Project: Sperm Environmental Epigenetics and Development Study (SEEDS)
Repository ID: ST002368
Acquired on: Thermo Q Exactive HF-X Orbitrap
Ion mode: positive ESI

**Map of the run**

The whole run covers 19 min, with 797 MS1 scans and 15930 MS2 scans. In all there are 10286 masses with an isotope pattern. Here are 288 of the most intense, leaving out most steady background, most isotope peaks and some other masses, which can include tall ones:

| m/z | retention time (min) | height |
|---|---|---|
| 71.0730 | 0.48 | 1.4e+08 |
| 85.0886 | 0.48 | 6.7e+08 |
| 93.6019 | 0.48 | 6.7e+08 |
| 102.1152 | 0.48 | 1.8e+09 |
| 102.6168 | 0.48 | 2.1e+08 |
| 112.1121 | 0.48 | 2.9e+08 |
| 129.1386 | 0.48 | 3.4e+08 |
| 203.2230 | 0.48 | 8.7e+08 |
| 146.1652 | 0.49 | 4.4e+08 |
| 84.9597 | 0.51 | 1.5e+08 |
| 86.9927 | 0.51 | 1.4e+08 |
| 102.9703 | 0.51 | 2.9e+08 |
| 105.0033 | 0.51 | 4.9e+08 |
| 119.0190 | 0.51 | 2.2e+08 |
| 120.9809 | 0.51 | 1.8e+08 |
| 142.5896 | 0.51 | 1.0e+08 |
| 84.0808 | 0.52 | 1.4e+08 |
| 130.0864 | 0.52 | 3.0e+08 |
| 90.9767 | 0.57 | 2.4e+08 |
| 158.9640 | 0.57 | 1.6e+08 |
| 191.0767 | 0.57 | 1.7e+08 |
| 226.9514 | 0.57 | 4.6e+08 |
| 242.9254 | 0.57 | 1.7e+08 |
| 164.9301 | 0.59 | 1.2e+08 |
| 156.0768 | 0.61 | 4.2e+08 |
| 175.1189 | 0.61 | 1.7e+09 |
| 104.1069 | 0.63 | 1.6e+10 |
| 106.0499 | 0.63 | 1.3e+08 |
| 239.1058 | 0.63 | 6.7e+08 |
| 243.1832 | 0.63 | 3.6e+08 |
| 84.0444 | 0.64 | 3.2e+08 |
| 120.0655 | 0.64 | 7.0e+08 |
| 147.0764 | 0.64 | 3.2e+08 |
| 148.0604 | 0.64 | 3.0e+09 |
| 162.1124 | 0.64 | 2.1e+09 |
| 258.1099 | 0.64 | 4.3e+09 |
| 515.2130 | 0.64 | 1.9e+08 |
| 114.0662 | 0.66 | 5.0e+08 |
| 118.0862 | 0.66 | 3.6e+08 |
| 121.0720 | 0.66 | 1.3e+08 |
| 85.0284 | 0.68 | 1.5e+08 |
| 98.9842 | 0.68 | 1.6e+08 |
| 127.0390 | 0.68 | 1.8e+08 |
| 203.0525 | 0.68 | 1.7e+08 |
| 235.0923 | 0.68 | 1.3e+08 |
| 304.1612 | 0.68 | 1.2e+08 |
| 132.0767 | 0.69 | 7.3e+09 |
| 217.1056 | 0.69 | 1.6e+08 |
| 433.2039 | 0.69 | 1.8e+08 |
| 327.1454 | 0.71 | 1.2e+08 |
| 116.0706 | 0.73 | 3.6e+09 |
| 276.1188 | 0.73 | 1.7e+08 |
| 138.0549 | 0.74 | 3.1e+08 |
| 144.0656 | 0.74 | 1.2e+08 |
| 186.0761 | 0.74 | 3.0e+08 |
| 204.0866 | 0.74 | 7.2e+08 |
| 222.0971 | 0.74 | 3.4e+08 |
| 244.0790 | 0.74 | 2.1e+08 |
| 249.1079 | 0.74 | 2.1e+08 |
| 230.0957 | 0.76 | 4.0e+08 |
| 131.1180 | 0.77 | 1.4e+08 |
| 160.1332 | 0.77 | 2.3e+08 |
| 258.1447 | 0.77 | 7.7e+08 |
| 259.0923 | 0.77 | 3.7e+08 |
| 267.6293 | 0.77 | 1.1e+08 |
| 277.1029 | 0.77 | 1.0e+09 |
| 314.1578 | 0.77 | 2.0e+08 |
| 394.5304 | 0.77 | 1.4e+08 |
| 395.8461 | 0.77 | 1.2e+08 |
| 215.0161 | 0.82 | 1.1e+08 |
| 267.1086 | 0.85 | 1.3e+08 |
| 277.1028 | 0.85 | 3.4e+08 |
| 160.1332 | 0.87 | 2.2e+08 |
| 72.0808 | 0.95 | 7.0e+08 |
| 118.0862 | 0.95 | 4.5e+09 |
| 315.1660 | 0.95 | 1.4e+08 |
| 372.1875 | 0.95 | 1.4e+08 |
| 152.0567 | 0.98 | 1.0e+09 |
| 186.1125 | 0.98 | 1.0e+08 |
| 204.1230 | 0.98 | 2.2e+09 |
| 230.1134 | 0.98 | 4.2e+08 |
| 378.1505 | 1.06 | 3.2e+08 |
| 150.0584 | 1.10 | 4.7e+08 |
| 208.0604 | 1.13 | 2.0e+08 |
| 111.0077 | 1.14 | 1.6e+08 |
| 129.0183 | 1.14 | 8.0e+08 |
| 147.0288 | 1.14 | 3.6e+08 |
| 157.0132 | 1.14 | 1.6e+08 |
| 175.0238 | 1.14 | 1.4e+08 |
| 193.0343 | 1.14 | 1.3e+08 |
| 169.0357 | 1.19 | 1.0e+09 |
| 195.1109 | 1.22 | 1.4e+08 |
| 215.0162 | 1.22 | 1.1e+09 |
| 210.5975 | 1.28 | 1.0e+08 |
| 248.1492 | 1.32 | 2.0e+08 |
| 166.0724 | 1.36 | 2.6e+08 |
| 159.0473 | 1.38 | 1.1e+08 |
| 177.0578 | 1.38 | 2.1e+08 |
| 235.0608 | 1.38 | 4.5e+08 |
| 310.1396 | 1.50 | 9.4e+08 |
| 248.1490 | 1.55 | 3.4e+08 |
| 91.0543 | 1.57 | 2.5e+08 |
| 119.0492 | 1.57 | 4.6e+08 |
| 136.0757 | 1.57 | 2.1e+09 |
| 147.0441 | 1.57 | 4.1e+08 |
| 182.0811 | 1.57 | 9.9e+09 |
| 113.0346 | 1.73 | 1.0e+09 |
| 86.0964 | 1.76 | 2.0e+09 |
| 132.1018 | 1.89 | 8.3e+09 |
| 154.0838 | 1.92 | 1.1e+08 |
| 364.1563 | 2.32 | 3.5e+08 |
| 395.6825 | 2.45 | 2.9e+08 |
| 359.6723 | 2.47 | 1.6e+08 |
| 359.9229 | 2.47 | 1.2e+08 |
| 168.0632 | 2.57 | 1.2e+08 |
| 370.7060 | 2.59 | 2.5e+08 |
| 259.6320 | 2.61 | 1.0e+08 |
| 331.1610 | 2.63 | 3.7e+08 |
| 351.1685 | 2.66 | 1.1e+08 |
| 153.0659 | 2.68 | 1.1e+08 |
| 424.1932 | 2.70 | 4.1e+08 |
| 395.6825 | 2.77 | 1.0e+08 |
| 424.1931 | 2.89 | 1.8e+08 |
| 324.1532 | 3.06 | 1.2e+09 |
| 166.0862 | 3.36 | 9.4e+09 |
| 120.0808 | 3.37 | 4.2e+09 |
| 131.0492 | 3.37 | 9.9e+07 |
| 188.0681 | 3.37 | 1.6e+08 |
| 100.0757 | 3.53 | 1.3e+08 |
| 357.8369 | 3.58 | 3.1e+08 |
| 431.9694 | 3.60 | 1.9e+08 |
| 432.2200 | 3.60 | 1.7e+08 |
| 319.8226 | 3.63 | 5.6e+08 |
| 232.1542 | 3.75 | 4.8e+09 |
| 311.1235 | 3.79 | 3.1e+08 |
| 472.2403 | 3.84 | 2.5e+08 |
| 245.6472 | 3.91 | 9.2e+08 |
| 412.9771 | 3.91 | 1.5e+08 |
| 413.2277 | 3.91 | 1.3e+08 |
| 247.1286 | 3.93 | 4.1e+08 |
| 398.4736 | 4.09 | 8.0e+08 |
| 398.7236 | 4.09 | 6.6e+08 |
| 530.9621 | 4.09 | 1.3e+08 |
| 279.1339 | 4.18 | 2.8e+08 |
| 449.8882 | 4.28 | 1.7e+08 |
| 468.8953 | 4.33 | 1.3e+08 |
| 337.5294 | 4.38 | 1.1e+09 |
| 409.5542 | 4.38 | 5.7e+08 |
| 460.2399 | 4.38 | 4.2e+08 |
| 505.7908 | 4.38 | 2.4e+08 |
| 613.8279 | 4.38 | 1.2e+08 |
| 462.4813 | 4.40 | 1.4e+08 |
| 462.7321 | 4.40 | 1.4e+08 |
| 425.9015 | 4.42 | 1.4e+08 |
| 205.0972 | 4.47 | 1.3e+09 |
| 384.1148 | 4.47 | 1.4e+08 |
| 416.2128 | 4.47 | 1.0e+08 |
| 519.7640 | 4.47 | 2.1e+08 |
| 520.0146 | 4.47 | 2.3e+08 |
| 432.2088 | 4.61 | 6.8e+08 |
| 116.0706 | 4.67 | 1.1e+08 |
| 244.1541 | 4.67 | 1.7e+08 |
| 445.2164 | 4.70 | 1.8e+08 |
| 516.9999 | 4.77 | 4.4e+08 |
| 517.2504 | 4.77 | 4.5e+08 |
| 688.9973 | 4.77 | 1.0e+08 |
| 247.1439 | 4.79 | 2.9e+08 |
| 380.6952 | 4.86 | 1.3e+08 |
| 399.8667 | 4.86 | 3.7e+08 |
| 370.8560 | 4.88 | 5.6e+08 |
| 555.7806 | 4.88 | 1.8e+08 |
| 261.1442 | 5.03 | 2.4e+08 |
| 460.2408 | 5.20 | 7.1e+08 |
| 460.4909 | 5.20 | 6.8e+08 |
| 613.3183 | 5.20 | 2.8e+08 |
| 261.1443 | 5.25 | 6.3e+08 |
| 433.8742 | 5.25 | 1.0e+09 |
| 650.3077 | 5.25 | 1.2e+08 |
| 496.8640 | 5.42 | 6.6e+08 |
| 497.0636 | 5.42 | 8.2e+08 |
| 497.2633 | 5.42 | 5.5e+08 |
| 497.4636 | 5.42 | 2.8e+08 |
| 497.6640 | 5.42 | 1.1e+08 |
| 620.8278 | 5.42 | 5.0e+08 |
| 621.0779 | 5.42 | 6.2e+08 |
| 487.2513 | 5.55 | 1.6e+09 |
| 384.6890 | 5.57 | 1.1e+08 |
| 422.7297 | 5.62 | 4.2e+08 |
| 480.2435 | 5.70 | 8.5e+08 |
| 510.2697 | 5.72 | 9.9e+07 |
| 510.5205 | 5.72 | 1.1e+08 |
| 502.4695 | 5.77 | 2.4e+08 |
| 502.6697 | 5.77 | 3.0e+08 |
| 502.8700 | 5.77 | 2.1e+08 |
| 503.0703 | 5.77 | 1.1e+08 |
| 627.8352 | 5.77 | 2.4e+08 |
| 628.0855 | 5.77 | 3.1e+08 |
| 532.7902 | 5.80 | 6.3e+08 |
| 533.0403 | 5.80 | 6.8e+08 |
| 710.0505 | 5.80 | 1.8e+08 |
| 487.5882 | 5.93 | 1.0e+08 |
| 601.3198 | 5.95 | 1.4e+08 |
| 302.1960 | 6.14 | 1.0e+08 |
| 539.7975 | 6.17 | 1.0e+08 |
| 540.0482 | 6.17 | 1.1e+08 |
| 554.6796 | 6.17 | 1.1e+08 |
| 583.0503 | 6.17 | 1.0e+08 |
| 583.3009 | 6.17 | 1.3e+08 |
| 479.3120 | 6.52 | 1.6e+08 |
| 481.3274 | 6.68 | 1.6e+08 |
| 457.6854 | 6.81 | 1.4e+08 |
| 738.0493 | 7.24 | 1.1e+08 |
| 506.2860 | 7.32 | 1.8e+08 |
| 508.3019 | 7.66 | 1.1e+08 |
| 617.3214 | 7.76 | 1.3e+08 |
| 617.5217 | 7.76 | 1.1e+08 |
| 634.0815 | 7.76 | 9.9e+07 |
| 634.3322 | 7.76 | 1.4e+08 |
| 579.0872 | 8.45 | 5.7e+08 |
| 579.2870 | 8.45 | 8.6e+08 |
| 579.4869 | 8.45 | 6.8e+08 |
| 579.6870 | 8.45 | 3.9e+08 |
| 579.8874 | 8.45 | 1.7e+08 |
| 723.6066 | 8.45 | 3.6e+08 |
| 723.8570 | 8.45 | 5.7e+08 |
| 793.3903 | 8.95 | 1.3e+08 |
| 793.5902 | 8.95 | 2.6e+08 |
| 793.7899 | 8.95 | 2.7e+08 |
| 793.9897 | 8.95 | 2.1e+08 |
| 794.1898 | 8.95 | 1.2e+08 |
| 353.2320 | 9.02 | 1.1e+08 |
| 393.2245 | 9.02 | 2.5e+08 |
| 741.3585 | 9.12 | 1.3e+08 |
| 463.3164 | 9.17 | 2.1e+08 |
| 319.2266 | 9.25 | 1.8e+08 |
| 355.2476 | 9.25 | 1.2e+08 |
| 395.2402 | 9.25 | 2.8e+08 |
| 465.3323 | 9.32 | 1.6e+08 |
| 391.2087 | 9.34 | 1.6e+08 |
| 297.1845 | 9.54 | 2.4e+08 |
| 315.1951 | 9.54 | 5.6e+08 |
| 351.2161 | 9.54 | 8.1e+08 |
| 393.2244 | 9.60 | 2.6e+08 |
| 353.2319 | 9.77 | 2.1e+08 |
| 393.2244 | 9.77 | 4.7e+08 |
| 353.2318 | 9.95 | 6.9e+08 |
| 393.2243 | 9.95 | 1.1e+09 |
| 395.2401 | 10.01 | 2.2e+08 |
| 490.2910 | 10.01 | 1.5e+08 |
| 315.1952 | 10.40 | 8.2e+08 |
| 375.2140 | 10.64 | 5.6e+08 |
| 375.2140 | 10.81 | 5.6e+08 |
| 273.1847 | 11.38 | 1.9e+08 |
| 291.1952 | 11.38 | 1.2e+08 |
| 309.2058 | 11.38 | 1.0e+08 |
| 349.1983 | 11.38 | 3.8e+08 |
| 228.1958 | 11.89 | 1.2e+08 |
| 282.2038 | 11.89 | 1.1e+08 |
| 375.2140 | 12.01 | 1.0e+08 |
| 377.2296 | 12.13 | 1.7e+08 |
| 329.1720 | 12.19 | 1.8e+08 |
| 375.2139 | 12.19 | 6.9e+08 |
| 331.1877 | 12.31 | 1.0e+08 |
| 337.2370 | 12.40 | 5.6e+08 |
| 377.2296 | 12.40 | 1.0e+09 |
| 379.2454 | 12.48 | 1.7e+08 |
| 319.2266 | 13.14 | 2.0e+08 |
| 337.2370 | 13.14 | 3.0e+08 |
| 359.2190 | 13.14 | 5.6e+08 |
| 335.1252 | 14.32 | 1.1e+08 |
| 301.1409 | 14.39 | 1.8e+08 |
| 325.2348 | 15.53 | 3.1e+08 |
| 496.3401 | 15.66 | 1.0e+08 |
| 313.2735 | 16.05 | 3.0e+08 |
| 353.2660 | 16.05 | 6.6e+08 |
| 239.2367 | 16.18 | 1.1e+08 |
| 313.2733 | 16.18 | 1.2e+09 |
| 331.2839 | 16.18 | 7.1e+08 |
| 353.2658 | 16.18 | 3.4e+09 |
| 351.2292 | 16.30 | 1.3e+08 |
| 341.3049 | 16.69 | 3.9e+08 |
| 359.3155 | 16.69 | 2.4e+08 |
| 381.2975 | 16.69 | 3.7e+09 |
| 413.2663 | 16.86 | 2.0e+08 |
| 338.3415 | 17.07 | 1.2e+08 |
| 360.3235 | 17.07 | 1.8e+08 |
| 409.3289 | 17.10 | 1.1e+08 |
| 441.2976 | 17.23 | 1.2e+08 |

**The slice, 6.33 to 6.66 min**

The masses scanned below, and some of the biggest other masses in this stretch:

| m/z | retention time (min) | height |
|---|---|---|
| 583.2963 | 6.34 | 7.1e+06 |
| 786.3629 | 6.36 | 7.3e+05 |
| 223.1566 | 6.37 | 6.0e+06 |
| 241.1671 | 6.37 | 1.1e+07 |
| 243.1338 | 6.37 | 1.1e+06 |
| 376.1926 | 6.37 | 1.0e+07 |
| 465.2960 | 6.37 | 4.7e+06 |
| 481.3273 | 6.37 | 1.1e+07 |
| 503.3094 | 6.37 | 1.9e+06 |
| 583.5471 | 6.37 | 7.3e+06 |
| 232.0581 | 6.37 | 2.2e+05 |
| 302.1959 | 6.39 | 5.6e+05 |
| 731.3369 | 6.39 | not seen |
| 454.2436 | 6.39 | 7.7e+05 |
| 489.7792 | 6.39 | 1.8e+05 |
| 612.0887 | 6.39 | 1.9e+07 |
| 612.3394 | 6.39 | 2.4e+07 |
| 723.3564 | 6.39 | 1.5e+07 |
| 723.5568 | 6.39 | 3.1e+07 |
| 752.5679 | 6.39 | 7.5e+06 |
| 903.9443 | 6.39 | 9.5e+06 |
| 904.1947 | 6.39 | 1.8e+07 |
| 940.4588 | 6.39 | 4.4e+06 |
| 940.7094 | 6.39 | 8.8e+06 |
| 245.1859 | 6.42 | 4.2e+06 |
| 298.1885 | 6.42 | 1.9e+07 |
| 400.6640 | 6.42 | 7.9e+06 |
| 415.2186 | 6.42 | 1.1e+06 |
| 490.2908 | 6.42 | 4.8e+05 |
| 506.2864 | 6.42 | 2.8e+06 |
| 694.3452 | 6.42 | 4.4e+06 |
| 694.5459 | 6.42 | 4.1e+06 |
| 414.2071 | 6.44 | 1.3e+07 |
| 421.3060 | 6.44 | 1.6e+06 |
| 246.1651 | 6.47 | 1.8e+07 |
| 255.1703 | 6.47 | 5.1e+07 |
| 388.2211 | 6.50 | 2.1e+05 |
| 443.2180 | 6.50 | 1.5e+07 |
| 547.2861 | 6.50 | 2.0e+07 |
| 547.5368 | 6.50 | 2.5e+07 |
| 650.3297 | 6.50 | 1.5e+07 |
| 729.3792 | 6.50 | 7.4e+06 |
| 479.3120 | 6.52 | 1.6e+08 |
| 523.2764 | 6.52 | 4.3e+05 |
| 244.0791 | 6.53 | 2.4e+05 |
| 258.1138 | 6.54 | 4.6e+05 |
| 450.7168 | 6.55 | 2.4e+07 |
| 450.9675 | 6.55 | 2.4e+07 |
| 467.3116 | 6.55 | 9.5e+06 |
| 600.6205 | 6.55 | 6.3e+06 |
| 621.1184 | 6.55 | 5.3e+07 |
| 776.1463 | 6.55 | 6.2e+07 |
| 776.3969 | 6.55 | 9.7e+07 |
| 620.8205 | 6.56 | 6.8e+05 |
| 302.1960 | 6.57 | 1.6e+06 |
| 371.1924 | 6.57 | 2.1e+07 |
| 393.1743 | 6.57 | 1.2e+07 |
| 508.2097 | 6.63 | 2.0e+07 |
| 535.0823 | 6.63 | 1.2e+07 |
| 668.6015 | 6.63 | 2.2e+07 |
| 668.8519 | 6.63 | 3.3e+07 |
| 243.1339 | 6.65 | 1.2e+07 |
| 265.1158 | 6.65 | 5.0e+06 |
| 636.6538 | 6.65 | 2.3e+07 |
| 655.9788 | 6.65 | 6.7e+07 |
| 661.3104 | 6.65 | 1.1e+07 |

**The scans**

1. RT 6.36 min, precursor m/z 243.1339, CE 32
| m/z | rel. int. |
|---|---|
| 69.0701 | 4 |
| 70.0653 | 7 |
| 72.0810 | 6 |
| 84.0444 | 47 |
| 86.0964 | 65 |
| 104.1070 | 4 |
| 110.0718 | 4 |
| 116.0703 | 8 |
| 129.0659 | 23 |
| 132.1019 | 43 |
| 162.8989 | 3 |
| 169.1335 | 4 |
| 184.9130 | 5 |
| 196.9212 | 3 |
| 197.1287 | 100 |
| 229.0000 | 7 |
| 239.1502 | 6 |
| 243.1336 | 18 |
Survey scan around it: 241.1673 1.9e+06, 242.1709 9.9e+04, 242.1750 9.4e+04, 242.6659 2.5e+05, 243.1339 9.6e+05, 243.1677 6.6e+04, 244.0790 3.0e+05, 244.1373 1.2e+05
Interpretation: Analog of Pyroglutamylvaline (CC(C)C(NC(=O)C1CCC(=O)N1)C(=O)O); mass difference +14.0157, +CH2. 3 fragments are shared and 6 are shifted. Formula C11H18N2O4, [M+H]+. Suggests one more CH2 (methylated form or homolog). The scaffold is a hypothesis.
Annotated peaks: 243.1336 C11H19N2O4+ precursor; 197.1287 C10H17N2O2+; 169.1335 C9H17N2O+; 132.1019 C6H14NO2+; 129.0659 C5H9N2O2+; 116.0703 C5H10NO2+; 86.0964 C5H12N+; 84.0444 C4H6NO+; 72.0810 C4H10N+; 70.0653 C4H8N+; 69.0701 C5H9+

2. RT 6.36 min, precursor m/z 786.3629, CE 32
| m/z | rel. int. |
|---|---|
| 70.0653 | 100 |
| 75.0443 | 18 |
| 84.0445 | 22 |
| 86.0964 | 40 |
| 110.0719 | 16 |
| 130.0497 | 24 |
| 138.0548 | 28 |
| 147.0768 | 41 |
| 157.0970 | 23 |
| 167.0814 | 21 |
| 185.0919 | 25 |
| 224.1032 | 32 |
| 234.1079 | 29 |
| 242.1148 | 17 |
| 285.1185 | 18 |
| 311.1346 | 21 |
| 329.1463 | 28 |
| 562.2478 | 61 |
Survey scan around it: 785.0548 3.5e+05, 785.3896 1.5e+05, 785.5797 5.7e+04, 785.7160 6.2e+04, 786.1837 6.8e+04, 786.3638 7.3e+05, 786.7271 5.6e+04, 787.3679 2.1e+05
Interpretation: By mass alone: 167.0814 C8H11N2O2+, 157.0970 C7H13N2O2+, 147.0768 C5H11N2O3+, 138.0548 C7H8NO2+, 130.0497 C5H8NO3+, 86.0964 C5H12N+, 84.0445 C4H6NO+, 75.0443 C3H7O2+, 70.0653 C4H8N+. Commonly read as 86.0964 (leucine or isoleucine immonium), 84.0445 (glutamate or glutamine fragment), 70.0653 (proline immonium), though other structures fit. Formula: undetermined. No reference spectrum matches.

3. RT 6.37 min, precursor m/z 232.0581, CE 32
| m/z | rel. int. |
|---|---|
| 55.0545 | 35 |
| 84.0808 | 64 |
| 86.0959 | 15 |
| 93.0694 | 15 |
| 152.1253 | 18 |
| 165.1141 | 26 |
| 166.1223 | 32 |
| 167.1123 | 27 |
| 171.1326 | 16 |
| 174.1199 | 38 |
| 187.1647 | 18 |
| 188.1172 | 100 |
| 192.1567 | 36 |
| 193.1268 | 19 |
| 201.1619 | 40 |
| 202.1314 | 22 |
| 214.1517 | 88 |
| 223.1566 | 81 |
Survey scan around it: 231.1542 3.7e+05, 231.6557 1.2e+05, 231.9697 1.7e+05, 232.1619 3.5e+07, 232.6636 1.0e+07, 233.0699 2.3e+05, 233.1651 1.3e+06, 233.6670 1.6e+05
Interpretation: By mass alone: 93.0694 C7H9+, 55.0545 C4H7+. Formula: undetermined. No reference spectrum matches. The spectrum may be mixed.

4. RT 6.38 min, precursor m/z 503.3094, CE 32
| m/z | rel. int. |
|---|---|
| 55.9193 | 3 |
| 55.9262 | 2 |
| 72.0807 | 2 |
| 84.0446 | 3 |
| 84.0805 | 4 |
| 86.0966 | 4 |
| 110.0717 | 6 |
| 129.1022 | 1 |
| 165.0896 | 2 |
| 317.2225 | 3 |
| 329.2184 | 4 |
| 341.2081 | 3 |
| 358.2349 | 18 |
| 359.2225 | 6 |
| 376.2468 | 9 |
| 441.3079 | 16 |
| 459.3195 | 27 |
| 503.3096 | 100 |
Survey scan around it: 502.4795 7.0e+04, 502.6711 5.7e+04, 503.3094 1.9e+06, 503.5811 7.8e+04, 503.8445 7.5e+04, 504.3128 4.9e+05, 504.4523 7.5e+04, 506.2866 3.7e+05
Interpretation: Tentative composition C26H44N2NaO6+. Another ion of the same compound would help confirm this.
Annotated peaks: 503.3096 C26H44N2NaO6+ precursor; 459.3195 C25H44N2NaO4+; 441.3079 C25H42N2NaO3+; 376.2468 C20H35NNaO4+; 359.2225 C22H31O4+; 358.2349 C20H33NNaO3+; 317.2225 C19H29N2O2+; 165.0896 C8H14NaO2+; 129.1022 C6H13N2O+; 86.0966 C5H12N+; 84.0805 C5H10N+; 84.0446 C4H6NO+; 72.0807 C4H10N+

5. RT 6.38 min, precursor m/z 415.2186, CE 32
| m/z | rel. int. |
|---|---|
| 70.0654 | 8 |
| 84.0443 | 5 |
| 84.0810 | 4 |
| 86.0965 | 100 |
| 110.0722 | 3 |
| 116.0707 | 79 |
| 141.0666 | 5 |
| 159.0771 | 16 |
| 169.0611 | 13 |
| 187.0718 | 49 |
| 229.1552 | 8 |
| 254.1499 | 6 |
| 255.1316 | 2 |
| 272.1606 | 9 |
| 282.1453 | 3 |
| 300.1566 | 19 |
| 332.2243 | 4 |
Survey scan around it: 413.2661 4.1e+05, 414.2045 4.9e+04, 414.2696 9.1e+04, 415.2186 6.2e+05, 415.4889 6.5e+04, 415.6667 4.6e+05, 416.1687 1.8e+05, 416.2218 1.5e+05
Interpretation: C18H31N4O7+; most likely C18H30N4O7 as [M+H]+. No structure assigned.
Annotated peaks: 272.1606 C12H22N3O4+; 254.1499 C12H20N3O3+; 229.1552 C11H21N2O3+; 187.0718 C7H11N2O4+; 169.0611 C7H9N2O3+; 159.0771 C6H11N2O3+; 141.0666 C6H9N2O2+; 116.0707 C5H10NO2+; 86.0965 C5H12N+; 84.0810 C5H10N+; 84.0443 C4H6NO+; 70.0654 C4H8N+

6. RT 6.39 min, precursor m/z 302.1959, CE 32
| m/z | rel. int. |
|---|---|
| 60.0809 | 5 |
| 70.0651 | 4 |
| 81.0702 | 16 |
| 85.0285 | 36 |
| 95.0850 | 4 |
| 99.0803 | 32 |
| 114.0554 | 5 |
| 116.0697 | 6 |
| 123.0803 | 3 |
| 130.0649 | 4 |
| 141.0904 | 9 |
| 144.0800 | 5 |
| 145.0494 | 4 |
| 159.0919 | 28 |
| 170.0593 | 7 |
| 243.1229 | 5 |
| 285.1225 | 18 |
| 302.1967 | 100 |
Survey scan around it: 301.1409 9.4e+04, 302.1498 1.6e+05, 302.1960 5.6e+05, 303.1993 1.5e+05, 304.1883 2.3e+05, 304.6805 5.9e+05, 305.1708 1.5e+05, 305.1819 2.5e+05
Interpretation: Lipid: CAR 8:1;O (C15H27NO5, [M+H]+). The places of the oxygens and of any double bond are not determined.
Annotated peaks: 302.1967 C15H28NO5+ precursor; 243.1229 C12H19O5+; 145.0494 C6H9O4+; 144.0800 C10H10N+; 141.0904 C8H13O2+; 130.0649 C9H8N+; 123.0803 C8H11O+; 114.0554 C5H8NO2+; 99.0803 C6H11O+; 95.0850 C7H11+; 85.0285 C4H5O2+; 81.0702 C6H9+; 70.0651 C4H8N+; 60.0809 C3H10N+

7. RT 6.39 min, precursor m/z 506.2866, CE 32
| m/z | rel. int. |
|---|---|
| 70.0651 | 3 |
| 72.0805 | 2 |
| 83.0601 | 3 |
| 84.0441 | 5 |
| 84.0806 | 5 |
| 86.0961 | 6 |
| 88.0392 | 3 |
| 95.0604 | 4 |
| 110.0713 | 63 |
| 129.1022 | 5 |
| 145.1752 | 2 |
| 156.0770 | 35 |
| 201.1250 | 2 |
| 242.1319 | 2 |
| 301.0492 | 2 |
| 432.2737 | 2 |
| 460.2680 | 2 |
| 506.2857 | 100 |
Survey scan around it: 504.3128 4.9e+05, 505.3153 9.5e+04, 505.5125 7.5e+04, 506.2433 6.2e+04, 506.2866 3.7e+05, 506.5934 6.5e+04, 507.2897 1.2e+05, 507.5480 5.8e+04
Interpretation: C26H40N3O7+; most likely C26H39N3O7 as [M+H]+. No structure assigned.
Annotated peaks: 506.2857 C26H40N3O7+ precursor; 156.0770 C6H10N3O2+; 129.1022 C6H13N2O+; 110.0713 C5H8N3+; 95.0604 C5H7N2+; 88.0392 C3H6NO2+; 86.0961 C5H12N+; 84.0806 C5H10N+; 84.0441 C4H6NO+; 83.0601 C4H7N2+; 70.0651 C4H8N+

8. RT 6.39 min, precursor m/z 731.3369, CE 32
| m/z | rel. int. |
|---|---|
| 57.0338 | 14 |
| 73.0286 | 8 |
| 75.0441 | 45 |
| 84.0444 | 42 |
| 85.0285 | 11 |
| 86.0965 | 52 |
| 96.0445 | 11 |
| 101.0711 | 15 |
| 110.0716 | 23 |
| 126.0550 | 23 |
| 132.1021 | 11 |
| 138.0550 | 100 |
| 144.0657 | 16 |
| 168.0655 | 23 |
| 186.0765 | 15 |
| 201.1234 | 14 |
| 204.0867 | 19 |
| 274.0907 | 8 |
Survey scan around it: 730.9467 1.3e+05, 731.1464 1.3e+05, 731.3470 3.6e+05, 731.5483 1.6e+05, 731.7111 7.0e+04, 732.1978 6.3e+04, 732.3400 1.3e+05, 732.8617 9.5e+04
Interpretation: By mass alone: 168.0655 C8H10NO3+, 144.0657 C6H10NO3+, 138.0550 C7H8NO2+, 132.1021 C6H14NO2+, 126.0550 C6H8NO2+, 110.0716 C5H8N3+, 101.0711 C4H9N2O+, 96.0445 C5H6NO+, 86.0965 C5H12N+, 85.0285 C4H5O2+, 84.0444 C4H6NO+, 75.0441 C3H7O2+, 73.0286 C3H5O2+, 57.0338 C3H5O+. Commonly read as 110.0716 (histidine immonium), 86.0965 (leucine or isoleucine immonium), 84.0444 (glutamate or glutamine fragment), though other structures fit. Formula: undetermined. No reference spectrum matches.

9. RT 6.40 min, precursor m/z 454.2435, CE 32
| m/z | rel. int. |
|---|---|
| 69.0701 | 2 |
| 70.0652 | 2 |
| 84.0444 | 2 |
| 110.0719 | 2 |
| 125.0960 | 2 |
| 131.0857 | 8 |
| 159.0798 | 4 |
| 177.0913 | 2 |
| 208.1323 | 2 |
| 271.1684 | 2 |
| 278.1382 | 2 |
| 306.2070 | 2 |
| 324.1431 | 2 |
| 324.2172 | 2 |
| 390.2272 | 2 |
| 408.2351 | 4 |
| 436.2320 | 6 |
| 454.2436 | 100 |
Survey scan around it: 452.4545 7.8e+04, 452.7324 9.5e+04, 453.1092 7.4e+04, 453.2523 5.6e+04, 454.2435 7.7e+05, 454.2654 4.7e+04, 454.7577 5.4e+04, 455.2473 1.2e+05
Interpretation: Tentative composition C23H36NO8+.
Annotated peaks: 454.2436 C23H36NO8+ precursor; 436.2320 C23H34NO7+; 390.2272 C22H32NO5+; 324.2172 C18H30NO4+; 306.2070 C18H28NO3+; 278.1382 C15H20NO4+; 271.1684 C18H23O2+; 177.0913 C11H13O2+; 159.0798 C11H11O+; 131.0857 C10H11+; 125.0960 C8H13O+; 84.0444 C4H6NO+; 70.0652 C4H8N+; 69.0701 C5H9+

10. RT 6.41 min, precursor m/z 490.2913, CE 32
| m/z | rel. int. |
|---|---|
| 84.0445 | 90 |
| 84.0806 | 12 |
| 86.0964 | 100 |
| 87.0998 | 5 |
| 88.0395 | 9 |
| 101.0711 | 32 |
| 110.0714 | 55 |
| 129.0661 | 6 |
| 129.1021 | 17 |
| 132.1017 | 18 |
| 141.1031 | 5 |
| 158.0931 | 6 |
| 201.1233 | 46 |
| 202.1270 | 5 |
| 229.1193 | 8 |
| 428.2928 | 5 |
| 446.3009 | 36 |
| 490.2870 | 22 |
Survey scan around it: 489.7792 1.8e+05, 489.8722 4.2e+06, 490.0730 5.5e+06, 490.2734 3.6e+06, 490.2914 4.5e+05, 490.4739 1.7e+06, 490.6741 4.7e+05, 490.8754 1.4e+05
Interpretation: Composition C26H40N3O6+; not identified further. May be an in-source fragment.
Annotated peaks: 490.2870 C26H40N3O6+ precursor; 446.3009 C25H40N3O4+; 229.1193 C10H17N2O4+; 201.1233 C9H17N2O3+; 158.0931 C6H12N3O2+; 141.1031 C7H13N2O+; 132.1017 C6H14NO2+; 129.1021 C6H13N2O+; 129.0661 C5H9N2O2+; 110.0714 C5H8N3+; 101.0711 C4H9N2O+; 88.0395 C3H6NO2+; 86.0964 C5H12N+; 84.0806 C5H10N+; 84.0445 C4H6NO+

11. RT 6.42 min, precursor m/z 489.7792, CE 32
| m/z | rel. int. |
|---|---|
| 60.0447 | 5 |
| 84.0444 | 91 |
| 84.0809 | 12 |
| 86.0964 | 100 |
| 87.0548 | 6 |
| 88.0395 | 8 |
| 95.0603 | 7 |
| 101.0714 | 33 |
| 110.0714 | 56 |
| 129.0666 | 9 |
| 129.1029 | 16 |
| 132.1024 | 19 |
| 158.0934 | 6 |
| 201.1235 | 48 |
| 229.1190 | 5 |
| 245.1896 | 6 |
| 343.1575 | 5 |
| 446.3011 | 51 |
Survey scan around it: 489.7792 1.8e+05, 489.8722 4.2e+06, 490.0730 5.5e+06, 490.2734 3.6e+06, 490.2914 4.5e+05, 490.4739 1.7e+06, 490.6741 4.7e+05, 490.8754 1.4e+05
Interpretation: By mass alone: 132.1024 C6H14NO2+, 129.1029 C6H13N2O+, 110.0714 C5H8N3+, 101.0714 C4H9N2O+, 95.0603 C5H7N2+, 88.0395 C3H6NO2+, 87.0548 C3H7N2O+, 86.0964 C5H12N+, 84.0809 C5H10N+, 84.0444 C4H6NO+, 60.0447 C2H6NO+. Commonly read as 110.0714 (histidine immonium), 86.0964 (leucine or isoleucine immonium), 84.0444 (glutamate or glutamine fragment), though other structures fit. Formula: undetermined. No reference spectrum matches. The spectrum may be mixed.

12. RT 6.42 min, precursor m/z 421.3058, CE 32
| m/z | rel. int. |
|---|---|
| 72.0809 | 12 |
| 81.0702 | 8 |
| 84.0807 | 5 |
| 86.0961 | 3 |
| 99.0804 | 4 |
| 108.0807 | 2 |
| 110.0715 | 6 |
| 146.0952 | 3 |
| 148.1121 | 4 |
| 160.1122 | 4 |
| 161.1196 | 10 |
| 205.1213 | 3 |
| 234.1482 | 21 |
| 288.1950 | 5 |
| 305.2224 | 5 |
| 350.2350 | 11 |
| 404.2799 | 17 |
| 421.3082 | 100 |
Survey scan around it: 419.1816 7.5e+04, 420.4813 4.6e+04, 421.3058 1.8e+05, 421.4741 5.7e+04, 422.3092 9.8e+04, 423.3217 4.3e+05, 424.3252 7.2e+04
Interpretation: Tentative composition C24H41N2O4+.
Annotated peaks: 421.3082 C24H41N2O4+ precursor; 404.2799 C24H38NO4+; 305.2224 C18H29N2O2+; 288.1950 C18H26NO2+; 234.1482 C14H20NO2+; 161.1196 C11H15N+•; 160.1122 C11H14N+; 148.1121 C10H14N+; 108.0807 C7H10N+; 99.0804 C6H11O+; 86.0961 C5H12N+; 84.0807 C5H10N+; 81.0702 C6H9+; 72.0809 C4H10N+

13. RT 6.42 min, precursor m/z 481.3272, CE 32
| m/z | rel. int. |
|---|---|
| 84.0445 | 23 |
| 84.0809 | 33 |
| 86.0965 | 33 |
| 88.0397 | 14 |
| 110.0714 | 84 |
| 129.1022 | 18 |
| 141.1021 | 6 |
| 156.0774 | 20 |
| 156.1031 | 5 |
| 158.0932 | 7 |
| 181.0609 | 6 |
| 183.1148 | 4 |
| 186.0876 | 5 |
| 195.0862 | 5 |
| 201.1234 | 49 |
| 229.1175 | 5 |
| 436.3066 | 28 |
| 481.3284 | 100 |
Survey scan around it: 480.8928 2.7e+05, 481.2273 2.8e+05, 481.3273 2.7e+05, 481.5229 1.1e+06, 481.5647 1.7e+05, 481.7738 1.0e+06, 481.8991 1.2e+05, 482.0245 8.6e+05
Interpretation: Tentative composition C26H45N2O6+. This scan alone may not settle the call. The spectrum may be mixed.
Annotated peaks: 481.3284 C26H45N2O6+ precursor; 436.3066 C25H42NO5+; 229.1175 C10H17N2O4+; 201.1234 C9H17N2O3+; 195.0862 C7H15O6+; 181.0609 C8H9N2O3+; 141.1021 C7H13N2O+; 129.1022 C6H13N2O+; 88.0397 C3H6NO2+; 86.0965 C5H12N+; 84.0809 C5H10N+; 84.0445 C4H6NO+

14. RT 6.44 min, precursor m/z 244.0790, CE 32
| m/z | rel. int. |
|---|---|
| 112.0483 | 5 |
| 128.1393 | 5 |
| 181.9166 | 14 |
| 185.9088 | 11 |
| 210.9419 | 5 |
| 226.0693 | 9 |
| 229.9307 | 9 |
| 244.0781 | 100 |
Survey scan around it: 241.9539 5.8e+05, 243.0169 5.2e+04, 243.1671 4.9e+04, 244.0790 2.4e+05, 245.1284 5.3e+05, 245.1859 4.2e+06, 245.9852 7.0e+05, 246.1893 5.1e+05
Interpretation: Tentative composition C8H15NNaO6+. This scan alone may not settle the call.

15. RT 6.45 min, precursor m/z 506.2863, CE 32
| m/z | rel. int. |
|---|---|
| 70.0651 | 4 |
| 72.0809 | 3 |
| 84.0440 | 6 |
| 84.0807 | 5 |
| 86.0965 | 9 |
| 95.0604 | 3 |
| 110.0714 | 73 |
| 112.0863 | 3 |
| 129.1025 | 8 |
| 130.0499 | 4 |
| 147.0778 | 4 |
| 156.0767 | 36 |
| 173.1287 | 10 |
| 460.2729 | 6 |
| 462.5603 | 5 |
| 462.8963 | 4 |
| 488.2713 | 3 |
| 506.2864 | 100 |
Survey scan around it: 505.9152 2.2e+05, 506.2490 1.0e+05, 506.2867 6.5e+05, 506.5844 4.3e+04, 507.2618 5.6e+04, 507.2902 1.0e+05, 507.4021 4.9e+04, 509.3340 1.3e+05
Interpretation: Tentative composition C26H40N3O7+.
Annotated peaks: 506.2864 C26H40N3O7+ precursor; 173.1287 C8H17N2O2+; 156.0767 C6H10N3O2+; 130.0499 C5H8NO3+; 129.1025 C6H13N2O+; 110.0714 C5H8N3+; 95.0604 C5H7N2+; 86.0965 C5H12N+; 84.0807 C5H10N+; 84.0440 C4H6NO+; 70.0651 C4H8N+

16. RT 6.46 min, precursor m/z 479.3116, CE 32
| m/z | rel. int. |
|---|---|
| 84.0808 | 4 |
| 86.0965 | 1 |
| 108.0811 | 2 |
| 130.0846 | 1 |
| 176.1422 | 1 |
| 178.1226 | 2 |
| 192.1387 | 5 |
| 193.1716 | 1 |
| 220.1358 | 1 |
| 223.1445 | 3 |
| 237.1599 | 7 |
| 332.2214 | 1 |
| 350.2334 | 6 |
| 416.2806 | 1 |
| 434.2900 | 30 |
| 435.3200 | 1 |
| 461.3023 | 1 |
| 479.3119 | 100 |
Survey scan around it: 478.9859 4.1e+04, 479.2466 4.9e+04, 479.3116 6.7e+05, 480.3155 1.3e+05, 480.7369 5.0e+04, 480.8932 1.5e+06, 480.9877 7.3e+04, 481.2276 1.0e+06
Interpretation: Composition C26H43N2O6+; not identified further. Class: Carboxylic acids and derivatives.
Annotated peaks: 479.3119 C26H43N2O6+ precursor; 434.2900 C25H40NO5+; 416.2806 C25H38NO4+; 350.2334 C20H32NO4+; 237.1599 C13H21N2O2+; 223.1445 C12H19N2O2+; 192.1387 C12H18NO+; 178.1226 C11H16NO+; 108.0811 C7H10N+; 86.0965 C5H12N+; 84.0808 C5H10N+

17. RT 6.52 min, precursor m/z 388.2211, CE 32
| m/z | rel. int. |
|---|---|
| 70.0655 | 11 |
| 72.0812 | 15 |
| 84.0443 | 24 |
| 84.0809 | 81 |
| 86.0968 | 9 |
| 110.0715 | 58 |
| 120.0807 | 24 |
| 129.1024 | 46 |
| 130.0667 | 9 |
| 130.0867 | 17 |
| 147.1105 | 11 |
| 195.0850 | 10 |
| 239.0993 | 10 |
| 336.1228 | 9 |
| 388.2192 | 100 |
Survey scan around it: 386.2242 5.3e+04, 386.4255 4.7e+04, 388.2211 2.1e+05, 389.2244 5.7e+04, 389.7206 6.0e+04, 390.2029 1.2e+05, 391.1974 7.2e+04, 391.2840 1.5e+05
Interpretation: By mass alone: 130.0867 C6H12NO2+, 129.1024 C6H13N2O+, 120.0807 C8H10N+, 110.0715 C5H8N3+, 86.0968 C5H12N+, 84.0809 C5H10N+, 84.0443 C4H6NO+, 72.0812 C4H10N+, 70.0655 C4H8N+. Commonly read as 120.0807 (phenylalanine immonium), 110.0715 (histidine immonium), 84.0809 (lysine or pipecolate immonium), though other structures fit. Formula: undetermined. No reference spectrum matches.

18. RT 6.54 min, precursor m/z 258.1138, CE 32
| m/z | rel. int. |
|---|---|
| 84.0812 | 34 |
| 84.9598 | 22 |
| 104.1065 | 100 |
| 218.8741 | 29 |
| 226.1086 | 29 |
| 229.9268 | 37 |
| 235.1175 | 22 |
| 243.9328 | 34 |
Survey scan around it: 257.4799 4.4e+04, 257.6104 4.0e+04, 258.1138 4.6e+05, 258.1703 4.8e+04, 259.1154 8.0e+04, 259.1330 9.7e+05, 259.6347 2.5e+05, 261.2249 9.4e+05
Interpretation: By mass alone: 104.1065 C5H14NO+, 84.0812 C5H10N+. Commonly read as 104.1065 (choline), 84.0812 (lysine or pipecolate immonium), though other structures fit. Formula: undetermined. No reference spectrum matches.

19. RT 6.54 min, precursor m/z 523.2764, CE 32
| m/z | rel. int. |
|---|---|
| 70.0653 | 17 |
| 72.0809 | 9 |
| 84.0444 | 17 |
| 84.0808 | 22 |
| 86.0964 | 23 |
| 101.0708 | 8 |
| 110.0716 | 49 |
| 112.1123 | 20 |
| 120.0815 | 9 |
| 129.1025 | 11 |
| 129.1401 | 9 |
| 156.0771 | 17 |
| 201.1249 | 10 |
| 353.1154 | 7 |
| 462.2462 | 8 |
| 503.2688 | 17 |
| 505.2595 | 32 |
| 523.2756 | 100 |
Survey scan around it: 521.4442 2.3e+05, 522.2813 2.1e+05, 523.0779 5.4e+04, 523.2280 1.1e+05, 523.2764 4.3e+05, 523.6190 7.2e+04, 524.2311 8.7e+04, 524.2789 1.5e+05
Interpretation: By mass alone: 156.0771 C6H10N3O2+, 129.1025 C6H13N2O+, 112.1123 C7H14N+, 110.0716 C5H8N3+, 101.0708 C4H9N2O+, 86.0964 C5H12N+, 84.0808 C5H10N+, 84.0444 C4H6NO+, 72.0809 C4H10N+, 70.0653 C4H8N+. Commonly read as 110.0716 (histidine immonium), 86.0964 (leucine or isoleucine immonium), 84.0808 (lysine or pipecolate immonium), though other structures fit. Formula: undetermined. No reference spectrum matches.

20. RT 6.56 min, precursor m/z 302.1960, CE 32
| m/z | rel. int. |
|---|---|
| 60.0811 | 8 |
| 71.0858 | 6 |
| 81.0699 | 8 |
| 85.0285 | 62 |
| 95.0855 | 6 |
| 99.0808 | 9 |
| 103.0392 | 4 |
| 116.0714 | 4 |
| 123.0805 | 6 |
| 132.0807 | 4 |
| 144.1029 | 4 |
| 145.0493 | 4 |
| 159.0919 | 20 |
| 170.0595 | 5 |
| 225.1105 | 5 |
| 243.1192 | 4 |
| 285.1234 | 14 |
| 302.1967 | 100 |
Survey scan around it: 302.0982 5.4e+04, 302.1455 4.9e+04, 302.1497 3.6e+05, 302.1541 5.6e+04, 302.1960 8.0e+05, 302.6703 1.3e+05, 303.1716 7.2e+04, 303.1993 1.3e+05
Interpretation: [M+H]+ of CAR 8:1;O, C15H27NO5 (rule-based lipid annotation). Only the carbons, unsaturation and extra oxygens of the chain are known.
Annotated peaks: 302.1967 C15H28NO5+ precursor; 145.0493 C6H9O4+; 144.1029 C7H14NO2+; 132.0807 C9H10N+; 123.0805 C8H11O+; 116.0714 C5H10NO2+; 103.0392 C4H7O3+; 99.0808 C6H11O+; 95.0855 C7H11+; 85.0285 C4H5O2+; 81.0699 C6H9+; 71.0858 C5H11+; 60.0811 C3H10N+

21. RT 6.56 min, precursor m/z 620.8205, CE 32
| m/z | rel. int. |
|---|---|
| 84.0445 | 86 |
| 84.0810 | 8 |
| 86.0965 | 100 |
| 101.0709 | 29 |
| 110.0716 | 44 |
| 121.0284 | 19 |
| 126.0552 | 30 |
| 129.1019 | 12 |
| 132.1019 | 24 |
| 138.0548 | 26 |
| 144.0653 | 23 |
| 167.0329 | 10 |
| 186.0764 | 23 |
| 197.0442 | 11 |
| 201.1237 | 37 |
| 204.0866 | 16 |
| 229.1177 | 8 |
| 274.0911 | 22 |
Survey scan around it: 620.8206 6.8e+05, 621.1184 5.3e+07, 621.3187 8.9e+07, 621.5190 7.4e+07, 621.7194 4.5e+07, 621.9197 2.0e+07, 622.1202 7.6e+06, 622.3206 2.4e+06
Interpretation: By mass alone: 144.0653 C6H10NO3+, 138.0548 C7H8NO2+, 132.1019 C6H14NO2+, 126.0552 C6H8NO2+, 110.0716 C5H8N3+, 101.0709 C4H9N2O+, 86.0965 C5H12N+, 84.0810 C5H10N+, 84.0445 C4H6NO+. Commonly read as 110.0716 (histidine immonium), 86.0965 (leucine or isoleucine immonium), 84.0445 (glutamate or glutamine fragment), though other structures fit. Formula: undetermined. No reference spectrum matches. The spectrum may be mixed.

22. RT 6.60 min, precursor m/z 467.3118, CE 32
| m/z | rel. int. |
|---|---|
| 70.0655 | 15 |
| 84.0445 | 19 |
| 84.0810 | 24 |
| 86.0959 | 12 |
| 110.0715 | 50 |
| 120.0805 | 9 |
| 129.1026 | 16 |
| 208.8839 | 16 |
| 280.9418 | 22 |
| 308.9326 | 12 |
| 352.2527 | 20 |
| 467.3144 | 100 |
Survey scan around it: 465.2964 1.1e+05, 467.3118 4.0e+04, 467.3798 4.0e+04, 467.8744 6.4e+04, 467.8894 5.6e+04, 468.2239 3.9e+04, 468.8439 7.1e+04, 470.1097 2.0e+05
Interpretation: By mass alone: 129.1026 C6H13N2O+, 120.0805 C8H10N+, 110.0715 C5H8N3+, 86.0959 C5H12N+, 84.0810 C5H10N+, 84.0445 C4H6NO+, 70.0655 C4H8N+. Commonly read as 120.0805 (phenylalanine immonium), 110.0715 (histidine immonium), 86.0959 (leucine or isoleucine immonium), though other structures fit. Formula: undetermined. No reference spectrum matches. The spectrum may be mixed.

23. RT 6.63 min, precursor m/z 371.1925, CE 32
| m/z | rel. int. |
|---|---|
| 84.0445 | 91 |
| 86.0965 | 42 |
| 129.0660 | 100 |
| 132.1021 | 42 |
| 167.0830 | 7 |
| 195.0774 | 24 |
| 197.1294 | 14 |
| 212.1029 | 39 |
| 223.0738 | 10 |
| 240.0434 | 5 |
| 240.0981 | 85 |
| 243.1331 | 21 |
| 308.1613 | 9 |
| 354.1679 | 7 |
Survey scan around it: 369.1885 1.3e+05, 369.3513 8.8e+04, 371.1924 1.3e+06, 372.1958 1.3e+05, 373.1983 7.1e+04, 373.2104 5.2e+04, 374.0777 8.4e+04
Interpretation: C16H27N4O6+; most likely C16H26N4O6 as [M+H]+. No structure assigned.
Annotated peaks: 308.1613 C15H22N3O4+; 240.0981 C10H14N3O4+; 212.1029 C9H14N3O3+; 197.1294 C10H17N2O2+; 195.0774 C9H11N2O3+; 132.1021 C6H14NO2+; 129.0660 C5H9N2O2+; 86.0965 C5H12N+; 84.0445 C4H6NO+
Structure candidates for C16H26N4O6 [M+H]+, most likely first: CC(C)CC(NC(=O)C(CCC(N)=O)NC(=O)C1CCC(=O)N1)C(=O)O (in silico), p=9%; CCC(C)C(NC(=O)C(CCC(N)=O)NC(=O)C1CCC(=O)N1)C(=O)O (in silico), p=3%; none of these, p=88%

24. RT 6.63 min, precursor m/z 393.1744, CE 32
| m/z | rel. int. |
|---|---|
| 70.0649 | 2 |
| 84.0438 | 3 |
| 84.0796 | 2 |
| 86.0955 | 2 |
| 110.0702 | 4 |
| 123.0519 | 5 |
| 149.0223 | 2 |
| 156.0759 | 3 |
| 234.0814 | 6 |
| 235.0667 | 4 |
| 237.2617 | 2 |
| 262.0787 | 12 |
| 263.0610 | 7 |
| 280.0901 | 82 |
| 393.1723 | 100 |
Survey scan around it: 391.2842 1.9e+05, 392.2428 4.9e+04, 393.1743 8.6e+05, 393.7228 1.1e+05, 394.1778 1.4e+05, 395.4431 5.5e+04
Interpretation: Elutes with scan 23, and together they fit one molecule, C16H26N4O6, as [M+H]+ there and [M+Na]+ here. Without that clue: Candidate ion formulas, none certain: C16H26N4NaO6+ 0.11. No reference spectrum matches.

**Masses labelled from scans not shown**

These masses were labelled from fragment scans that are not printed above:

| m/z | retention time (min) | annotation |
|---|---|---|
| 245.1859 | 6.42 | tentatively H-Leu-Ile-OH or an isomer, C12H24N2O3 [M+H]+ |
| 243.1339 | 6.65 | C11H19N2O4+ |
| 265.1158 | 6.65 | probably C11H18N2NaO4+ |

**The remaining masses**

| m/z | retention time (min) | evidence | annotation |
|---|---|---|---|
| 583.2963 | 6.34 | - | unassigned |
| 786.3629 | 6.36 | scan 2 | unassigned |
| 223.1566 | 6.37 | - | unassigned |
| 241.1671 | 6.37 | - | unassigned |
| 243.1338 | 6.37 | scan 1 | probably C11H18N2O4 [M+H]+ |
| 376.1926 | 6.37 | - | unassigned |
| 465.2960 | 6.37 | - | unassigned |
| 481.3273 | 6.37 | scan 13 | tentatively C26H45N2O6+ (the spectrum may be mixed) |
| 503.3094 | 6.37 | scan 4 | tentatively C26H44N2NaO6+ |
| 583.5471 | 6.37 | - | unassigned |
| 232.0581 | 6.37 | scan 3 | unassigned |
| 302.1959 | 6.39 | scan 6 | CAR 8:1;O, C15H27NO5 [M+H]+ |
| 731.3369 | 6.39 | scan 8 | unassigned |
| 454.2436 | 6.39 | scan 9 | tentatively C23H36NO8+ |
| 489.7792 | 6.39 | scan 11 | unassigned |
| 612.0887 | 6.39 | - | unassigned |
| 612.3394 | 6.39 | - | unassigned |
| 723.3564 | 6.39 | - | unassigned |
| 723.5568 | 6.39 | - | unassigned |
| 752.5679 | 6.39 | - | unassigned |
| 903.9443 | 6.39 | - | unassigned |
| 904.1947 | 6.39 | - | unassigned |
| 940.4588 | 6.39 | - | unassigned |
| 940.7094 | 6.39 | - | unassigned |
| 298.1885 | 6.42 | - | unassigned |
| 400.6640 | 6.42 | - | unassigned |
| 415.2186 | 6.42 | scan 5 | probably C18H30N4O7 [M+H]+ |
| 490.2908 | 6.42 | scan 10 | probably C26H40N3O6+ |
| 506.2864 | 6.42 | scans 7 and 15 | probably C26H39N3O7 [M+H]+ |
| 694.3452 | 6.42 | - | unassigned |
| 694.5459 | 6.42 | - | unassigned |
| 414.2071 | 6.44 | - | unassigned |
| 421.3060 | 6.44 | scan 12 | tentatively C24H41N2O4+ |
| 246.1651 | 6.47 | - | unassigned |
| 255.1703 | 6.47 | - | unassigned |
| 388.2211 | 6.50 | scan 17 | unassigned |
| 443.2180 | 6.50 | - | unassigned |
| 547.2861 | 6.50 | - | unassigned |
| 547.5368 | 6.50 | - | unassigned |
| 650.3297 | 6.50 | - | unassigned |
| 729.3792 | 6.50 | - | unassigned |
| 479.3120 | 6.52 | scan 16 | C26H43N2O6+ |
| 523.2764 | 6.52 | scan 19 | unassigned |
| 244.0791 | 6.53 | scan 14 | tentatively C8H15NNaO6+ |
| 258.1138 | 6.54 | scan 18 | unassigned |
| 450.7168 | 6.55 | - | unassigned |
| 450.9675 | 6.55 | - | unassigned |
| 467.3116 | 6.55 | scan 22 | unassigned |
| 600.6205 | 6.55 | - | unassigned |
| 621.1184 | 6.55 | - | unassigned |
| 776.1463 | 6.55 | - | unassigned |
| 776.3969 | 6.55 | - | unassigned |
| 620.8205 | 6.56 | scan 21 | unassigned |
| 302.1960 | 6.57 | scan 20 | CAR 8:1;O, C15H27NO5 [M+H]+ |
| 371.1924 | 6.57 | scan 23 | probably C16H26N4O6 [M+H]+ |
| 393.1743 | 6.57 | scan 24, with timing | probably [M+Na]+ of the molecule that gives 371.1924 (C16H26N4O6) |
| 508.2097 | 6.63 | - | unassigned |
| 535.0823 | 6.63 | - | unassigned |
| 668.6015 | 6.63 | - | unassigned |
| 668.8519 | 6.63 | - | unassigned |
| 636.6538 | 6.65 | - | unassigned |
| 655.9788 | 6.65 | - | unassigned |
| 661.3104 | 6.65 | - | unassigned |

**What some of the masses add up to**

- At 6.57 min, 2 masses probably come from one molecule, C16H26N4O6: 371.1924 [M+H]+ and 393.1743 [M+Na]+.